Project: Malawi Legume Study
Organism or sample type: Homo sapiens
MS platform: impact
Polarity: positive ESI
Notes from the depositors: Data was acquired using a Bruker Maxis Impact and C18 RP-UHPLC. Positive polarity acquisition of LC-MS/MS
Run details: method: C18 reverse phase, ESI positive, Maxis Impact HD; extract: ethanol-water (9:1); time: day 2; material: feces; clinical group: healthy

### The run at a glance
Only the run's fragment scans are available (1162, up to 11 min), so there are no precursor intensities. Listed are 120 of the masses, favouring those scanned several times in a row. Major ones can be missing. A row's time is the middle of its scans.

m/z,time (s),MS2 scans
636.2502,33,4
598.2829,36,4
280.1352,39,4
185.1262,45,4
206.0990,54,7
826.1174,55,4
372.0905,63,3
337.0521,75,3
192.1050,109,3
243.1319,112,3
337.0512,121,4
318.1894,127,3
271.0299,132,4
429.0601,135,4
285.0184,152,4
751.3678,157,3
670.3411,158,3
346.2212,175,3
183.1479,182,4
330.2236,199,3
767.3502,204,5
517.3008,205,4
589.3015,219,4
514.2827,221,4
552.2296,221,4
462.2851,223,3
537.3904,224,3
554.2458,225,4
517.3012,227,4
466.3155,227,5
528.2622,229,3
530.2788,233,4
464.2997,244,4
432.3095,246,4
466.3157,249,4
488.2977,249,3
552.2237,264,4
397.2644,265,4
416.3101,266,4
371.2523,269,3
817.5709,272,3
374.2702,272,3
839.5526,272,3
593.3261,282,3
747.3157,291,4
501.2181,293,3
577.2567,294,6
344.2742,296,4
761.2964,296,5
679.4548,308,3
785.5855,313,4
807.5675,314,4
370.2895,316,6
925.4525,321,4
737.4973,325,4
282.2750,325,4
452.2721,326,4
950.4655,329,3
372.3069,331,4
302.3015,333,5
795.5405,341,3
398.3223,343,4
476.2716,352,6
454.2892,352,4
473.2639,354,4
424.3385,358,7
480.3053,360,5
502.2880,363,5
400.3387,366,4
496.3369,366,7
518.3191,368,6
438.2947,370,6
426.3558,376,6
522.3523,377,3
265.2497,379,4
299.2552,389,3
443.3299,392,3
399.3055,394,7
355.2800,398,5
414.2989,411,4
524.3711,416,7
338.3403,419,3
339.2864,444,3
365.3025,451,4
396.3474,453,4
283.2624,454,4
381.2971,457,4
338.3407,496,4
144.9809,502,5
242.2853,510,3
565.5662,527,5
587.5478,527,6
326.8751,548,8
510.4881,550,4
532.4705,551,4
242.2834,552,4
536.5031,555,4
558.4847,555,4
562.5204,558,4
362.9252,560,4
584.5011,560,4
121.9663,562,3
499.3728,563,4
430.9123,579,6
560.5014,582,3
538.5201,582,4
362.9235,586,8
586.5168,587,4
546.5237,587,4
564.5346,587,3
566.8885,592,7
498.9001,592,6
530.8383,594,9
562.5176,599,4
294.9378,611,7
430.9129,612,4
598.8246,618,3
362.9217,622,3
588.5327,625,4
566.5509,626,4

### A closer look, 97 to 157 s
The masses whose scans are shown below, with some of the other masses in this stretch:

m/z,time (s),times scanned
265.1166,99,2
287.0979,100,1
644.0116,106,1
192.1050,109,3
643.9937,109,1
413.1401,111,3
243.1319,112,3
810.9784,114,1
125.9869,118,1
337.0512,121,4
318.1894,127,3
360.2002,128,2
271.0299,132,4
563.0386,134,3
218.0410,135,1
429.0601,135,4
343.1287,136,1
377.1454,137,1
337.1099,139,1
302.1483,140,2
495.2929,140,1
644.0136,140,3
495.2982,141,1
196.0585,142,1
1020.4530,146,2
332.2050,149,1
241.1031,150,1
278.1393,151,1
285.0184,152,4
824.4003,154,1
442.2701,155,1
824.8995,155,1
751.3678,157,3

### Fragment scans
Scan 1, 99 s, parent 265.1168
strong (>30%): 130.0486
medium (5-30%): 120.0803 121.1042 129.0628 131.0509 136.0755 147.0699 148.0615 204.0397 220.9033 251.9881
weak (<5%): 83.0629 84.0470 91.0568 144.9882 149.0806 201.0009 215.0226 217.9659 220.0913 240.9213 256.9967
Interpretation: The ion is C13H17N2O4+. A better scan would help confirm this.

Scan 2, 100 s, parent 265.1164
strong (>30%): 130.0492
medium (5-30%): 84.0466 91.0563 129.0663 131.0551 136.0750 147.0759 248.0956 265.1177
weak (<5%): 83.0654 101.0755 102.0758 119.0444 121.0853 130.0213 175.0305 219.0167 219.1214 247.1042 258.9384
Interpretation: C13H16N2O4, seen as [M+H]+. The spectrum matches Phenylacetylglutamine, NC(=O)CCC(NC(=O)Cc1ccccc1)C(=O)O (MSI level 2).
Peaks:
- m/z 129.0663 C5H9N2O2+
- m/z 130.0492 C5H8NO3+ (piece *C(CCC(N)=O)C(=O)O)
- m/z 136.0750 C8H10NO+ (piece *NC(=O)Cc1ccccc1)
- m/z 147.0759 C5H11N2O3+ (piece *NC(CCC(N)=O)C(=O)O)
- m/z 265.1177 precursor

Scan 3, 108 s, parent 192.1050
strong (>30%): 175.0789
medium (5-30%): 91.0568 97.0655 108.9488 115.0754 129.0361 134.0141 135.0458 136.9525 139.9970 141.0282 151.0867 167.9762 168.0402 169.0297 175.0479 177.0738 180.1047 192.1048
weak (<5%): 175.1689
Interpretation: Tentatively 6-(2-aminoethylsulfanyl)hexanoic acid, NCCSCCCCCC(=O)O (C8H17NO2S, [M+H]+). A better scan would help confirm this. (p = 0.58).
Possible structures for C8H17NO2S [M+H]+ (probability):
- 58% 6-(2-aminoethylsulfanyl)hexanoic acid, NCCSCCCCCC(=O)O
- 42% other
Peaks:
- m/z 91.0568 C4H11S+
- m/z 97.0655 C6H9O+
- m/z 115.0754 C6H11O2+ (loss of C2H7NS)
- m/z 129.0361 C6H9OS+
- m/z 175.0789 C8H15O2S+ (loss of NH3)
- m/z 192.1048 precursor

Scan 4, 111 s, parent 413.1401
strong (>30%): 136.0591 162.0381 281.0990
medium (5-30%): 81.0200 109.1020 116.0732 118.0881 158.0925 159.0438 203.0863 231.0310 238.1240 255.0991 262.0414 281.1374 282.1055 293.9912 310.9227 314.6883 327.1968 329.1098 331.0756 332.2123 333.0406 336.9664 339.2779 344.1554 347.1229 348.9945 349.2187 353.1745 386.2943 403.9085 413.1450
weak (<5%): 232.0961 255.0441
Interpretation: Tentatively N6-Threonylcarbamoyladenosine, CC(O)C(NC(=O)Nc1ncnc2c1ncn2C1OC(CO)C(O)C1O)C(=O)O (C15H20N6O8, [M+H]+). (p = 0.64). Likely class: Purine nucleosides.
Possible structures for C15H20N6O8 [M+H]+ (probability):
- 64% N6-Threonylcarbamoyladenosine, CC(O)C(NC(=O)Nc1ncnc2c1ncn2C1OC(CO)C(O)C1O)C(=O)O
- 4% CC(O)C(NC(=O)Nc1ncnc2c1ncn2C1(CO)OCC(O)C1O)C(=O)O
- 3% CC(O)C(NC(=O)Nc1ncnc2c1ncn2C1(O)COC(CO)C1O)C(=O)O
- 29% other
Peaks:
- m/z 109.1020 C8H13+
- m/z 158.0925 C6H12N3O2+
- m/z 159.0438 C10H7O2+
- m/z 262.0414 C6H8N5O7+
- m/z 281.0990 C10H13N6O4+
- m/z 282.1055 C7H16N5O7+
- m/z 329.1098 C12H17N4O7+ (loss of C3H4N2O)
- m/z 413.1450 precursor

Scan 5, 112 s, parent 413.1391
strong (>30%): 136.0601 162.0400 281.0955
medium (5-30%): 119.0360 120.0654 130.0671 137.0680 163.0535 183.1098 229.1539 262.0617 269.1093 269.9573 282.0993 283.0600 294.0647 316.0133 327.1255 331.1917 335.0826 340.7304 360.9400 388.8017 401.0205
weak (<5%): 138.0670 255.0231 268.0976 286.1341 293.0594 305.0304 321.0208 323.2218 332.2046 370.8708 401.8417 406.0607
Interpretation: Likely N6-Threonylcarbamoyladenosine, CC(O)C(NC(=O)Nc1ncnc2c1ncn2C1OC(CO)C(O)C1O)C(=O)O (C15H20N6O8, [M+H]+). (p = 0.70). Likely class: Purine nucleosides.
Possible structures for C15H20N6O8 [M+H]+ (probability):
- 70% N6-Threonylcarbamoyladenosine, CC(O)C(NC(=O)Nc1ncnc2c1ncn2C1OC(CO)C(O)C1O)C(=O)O
- 30% other
Peaks:
- m/z 119.0360 C5H3N4+
- m/z 120.0654 C4H10NO3+ (piece *NC(C(=O)O)C(C)O)
- m/z 136.0601 C4H10NO4+
- m/z 183.1098 C4H15N4O4+
- m/z 269.1093 C7H17N4O7+
- m/z 294.0647 C14H8N5O3+

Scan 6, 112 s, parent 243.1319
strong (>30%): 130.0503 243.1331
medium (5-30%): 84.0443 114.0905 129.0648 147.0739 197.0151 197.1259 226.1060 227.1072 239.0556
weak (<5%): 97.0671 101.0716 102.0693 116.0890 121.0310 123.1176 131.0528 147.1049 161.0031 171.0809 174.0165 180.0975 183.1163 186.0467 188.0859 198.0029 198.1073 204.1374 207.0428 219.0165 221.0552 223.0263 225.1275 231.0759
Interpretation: Ion C11H19N2O4+, likely [M+H]+ of C11H18N2O4; structure open. (p = 0.93). Likely class: Carboxylic acids and derivatives.
Peaks:
- m/z 84.0443 C4H6NO+
- m/z 114.0905 C6H12NO+
- m/z 129.0648 C5H9N2O2+
- m/z 130.0503 C5H8NO3+
- m/z 226.1060 C11H16NO4+ (loss of NH3)
- m/z 243.1331 precursor

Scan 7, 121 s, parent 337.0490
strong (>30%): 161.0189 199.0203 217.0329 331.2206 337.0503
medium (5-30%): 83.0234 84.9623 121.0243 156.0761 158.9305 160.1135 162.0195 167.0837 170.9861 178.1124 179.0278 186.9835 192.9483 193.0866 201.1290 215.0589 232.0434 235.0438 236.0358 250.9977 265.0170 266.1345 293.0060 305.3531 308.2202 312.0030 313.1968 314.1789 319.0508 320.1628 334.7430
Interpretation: Fragments with one fitting formula: 83.0234 C3H3N2O+. Tentative formulas, best first: C14H13N2O6S+ 0.23. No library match.

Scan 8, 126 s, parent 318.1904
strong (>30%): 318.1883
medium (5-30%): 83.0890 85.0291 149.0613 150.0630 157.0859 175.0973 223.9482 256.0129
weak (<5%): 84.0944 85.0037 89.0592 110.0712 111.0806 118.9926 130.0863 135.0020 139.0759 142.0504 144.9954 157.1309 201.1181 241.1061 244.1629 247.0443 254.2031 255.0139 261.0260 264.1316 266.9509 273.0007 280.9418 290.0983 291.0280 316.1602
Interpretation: Fragments with one fitting formula: 142.0504 C6H8NO3+, 89.0592 C4H9O2+, 85.0291 C4H5O2+. Often a marker: 89.0592 (polyethylene glycol unit); isomers are possible. Formula: undetermined. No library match.

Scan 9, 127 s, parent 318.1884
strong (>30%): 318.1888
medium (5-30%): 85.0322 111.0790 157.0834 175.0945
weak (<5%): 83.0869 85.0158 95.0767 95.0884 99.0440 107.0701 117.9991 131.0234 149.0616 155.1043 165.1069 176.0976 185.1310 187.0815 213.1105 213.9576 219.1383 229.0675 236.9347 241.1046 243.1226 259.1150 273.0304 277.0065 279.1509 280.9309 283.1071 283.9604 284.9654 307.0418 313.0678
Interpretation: Losses from the precursor: C3H9N to 259.1150. Fragments with one fitting formula: 107.0701 C4H11O3+. Formula: undetermined. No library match.

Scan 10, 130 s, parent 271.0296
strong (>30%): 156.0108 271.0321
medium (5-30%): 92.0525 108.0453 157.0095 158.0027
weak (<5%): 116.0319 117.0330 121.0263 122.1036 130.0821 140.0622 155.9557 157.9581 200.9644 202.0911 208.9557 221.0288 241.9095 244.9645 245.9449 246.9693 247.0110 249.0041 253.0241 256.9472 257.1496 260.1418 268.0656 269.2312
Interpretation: Likely sulfamethizole, Cc1nnc(NS(=O)(=O)c2ccc(N)cc2)s1 (C9H10N4O2S2, [M+H]+). (p = 0.89). Likely class: Benzene and substituted derivatives.
Possible structures for C9H10N4O2S2 [M+H]+ (probability):
- 89% sulfamethizole, Cc1nnc(NS(=O)(=O)c2ccc(N)cc2)s1
- 11% other
Peaks:
- m/z 108.0453 C6H6NO+
- m/z 156.0108 C6H6NO2S+ (piece *S(=O)(=O)c1ccc(N)cc1)
- m/z 158.0027 C4H4N3O2S+
- m/z 271.0321 precursor

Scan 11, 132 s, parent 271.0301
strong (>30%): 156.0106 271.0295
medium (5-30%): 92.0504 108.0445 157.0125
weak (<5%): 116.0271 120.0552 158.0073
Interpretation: C9H10N4O2S2, seen as [M+H]+. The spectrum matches sulfamethizole, Cc1nnc(NS(=O)(=O)c2ccc(N)cc2)s1 (MSI level 2). Compound class: Benzenoids > Benzene and substituted derivatives.
Peaks:
- m/z 92.0504 C6H6N+ (piece *c1ccc(N)cc1)
- m/z 108.0445 C6H6NO+
- m/z 116.0271 C3H6N3S+
- m/z 156.0106 C6H6NO2S+ (piece *S(=O)(=O)c1ccc(N)cc1)
- m/z 271.0295 precursor

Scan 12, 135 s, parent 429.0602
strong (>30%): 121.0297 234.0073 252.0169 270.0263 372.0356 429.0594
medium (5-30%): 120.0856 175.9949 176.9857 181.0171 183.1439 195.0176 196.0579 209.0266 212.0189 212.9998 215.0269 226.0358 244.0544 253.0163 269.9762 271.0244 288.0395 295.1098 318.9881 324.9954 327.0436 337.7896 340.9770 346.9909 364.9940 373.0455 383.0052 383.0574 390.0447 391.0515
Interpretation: Losses from the precursor: C2H8NO4P to 288.0395. Formula: undetermined. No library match.

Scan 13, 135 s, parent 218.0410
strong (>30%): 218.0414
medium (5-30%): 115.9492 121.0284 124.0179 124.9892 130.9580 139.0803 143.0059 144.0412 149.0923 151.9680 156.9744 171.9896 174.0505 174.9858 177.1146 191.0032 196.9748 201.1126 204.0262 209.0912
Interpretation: The ion is C9H9NNaO4+. This ion alone may not settle the call.

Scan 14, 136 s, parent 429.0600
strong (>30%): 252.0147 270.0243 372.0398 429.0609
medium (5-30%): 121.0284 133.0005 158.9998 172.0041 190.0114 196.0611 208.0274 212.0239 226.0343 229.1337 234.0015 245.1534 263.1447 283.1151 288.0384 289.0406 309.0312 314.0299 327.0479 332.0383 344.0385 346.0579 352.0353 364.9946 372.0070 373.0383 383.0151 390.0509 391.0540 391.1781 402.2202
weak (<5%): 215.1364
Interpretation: Losses from the precursor: C2H8NO4P to 288.0384. Tentative formulas, best first: C16H17N2O10S+ 0.08. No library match.

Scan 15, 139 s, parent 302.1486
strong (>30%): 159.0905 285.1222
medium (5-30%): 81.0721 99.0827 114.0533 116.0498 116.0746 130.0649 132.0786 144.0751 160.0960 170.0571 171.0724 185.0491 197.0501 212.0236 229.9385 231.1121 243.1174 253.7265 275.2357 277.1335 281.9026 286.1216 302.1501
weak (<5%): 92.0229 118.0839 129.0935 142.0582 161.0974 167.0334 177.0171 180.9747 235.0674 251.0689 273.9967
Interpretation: Likely trp-pro, NC(Cc1c[nH]c2ccccc12)C(=O)N1CCCC1C(=O)O or a close isomer (C16H19N3O3, [M+H]+). (p = 0.73). Likely class: Carboxylic acids and derivatives.
Peaks:
- m/z 116.0498 C8H6N+
- m/z 130.0649 C9H8N+
- m/z 159.0905 C10H11N2+
- m/z 170.0571 C6H8N3O3+
- m/z 231.1121 C13H15N2O2+ (loss of C3H5NO)
- m/z 285.1222 C16H17N2O3+ (loss of NH3)
- m/z 302.1501 precursor

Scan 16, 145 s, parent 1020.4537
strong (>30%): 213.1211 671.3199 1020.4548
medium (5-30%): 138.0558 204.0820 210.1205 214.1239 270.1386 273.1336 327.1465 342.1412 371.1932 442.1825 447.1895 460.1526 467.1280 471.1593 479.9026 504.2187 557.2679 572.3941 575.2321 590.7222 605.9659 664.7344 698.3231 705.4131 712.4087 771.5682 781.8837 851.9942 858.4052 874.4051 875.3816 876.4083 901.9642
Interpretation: Losses from the precursor: C6H10O5 to 858.4052. Fragments with one fitting formula: 138.0558 C7H8NO2+. Formula: undetermined. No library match.

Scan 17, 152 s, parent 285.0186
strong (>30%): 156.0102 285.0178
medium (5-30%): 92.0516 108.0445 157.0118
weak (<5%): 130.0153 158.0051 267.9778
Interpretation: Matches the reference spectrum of Sulfachloropyridazine. Formula C10H9ClN4O2S, ion [M+H]+, structure Nc1ccc(S(=O)(=O)Nc2ccc(Cl)nn2)cc1. Ambiguous: Sulfaclozine (Nc1ccc(S(=O)(=O)Nc2cncc(Cl)n2)cc1) fits too. Belongs to Benzenoids > Benzene and substituted derivatives.
Peaks:
- m/z 108.0445 C6H6NO+
- m/z 285.0178 precursor

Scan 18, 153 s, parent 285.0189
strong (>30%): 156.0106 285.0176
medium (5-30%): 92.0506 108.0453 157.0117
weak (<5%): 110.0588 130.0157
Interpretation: C10H9ClN4O2S, seen as [M+H]+. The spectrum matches Sulfachloropyridazine, Nc1ccc(S(=O)(=O)Nc2ccc(Cl)nn2)cc1 (MSI level 2). Could also be Sulfaclozine (Nc1ccc(S(=O)(=O)Nc2cncc(Cl)n2)cc1).
Peaks:
- m/z 92.0506 C6H6N+
- m/z 108.0453 C6H6NO+
- m/z 130.0157 C4H5ClN3+
- m/z 156.0106 C6H6NO2S+
- m/z 285.0176 precursor

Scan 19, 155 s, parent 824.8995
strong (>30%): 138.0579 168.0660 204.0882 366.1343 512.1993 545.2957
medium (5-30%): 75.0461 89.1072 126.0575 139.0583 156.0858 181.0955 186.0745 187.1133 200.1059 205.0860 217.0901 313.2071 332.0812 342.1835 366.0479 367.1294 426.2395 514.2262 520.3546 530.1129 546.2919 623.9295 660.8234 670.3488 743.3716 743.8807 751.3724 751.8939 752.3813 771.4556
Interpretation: Fragments with one fitting formula: 89.1072 C4H13N2+. Formula: undetermined. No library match.

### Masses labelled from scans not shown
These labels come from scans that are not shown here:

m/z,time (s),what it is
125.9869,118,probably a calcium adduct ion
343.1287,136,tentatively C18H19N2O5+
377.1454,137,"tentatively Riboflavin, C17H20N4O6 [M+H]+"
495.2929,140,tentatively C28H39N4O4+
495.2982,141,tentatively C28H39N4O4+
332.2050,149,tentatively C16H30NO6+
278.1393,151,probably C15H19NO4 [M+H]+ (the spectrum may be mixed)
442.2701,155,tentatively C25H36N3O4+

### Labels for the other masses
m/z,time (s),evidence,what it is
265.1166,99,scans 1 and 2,"putatively Phenylacetylglutamine, C13H16N2O4 [M+H]+"
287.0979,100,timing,probably [M+Na]+ of the molecule that gives 265.1166 (putatively Phenylacetylglutamine)
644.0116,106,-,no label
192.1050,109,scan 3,"tentatively 6-(2-aminoethylsulfanyl)hexanoic acid, C8H17NO2S [M+H]+"
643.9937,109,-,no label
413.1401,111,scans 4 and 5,"likely N6-Threonylcarbamoyladenosine, C15H20N6O8 [M+H]+"
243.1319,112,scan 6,probably C11H18N2O4 [M+H]+
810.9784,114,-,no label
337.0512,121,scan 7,no label
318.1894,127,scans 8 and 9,no label
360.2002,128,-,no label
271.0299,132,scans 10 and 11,"likely sulfamethizole, C9H10N4O2S2 [M+H]+, often an added standard"
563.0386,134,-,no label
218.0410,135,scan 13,probably C9H9NNaO4+
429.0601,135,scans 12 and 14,no label
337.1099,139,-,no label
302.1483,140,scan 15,"likely trp-pro or an isomer, C16H19N3O3 [M+H]+"
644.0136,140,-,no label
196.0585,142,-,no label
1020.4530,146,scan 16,no label
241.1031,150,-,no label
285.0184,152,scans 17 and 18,"putatively Sulfachloropyridazine or an isomer, C10H9ClN4O2S [M+H]+, often an added standard"
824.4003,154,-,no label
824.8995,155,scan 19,no label
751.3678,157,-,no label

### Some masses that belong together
- At 99 s, 2 masses probably come from one molecule, putatively Phenylacetylglutamine (C13H16N2O4): 265.1166 [M+H]+ and 287.0979 [M+Na]+.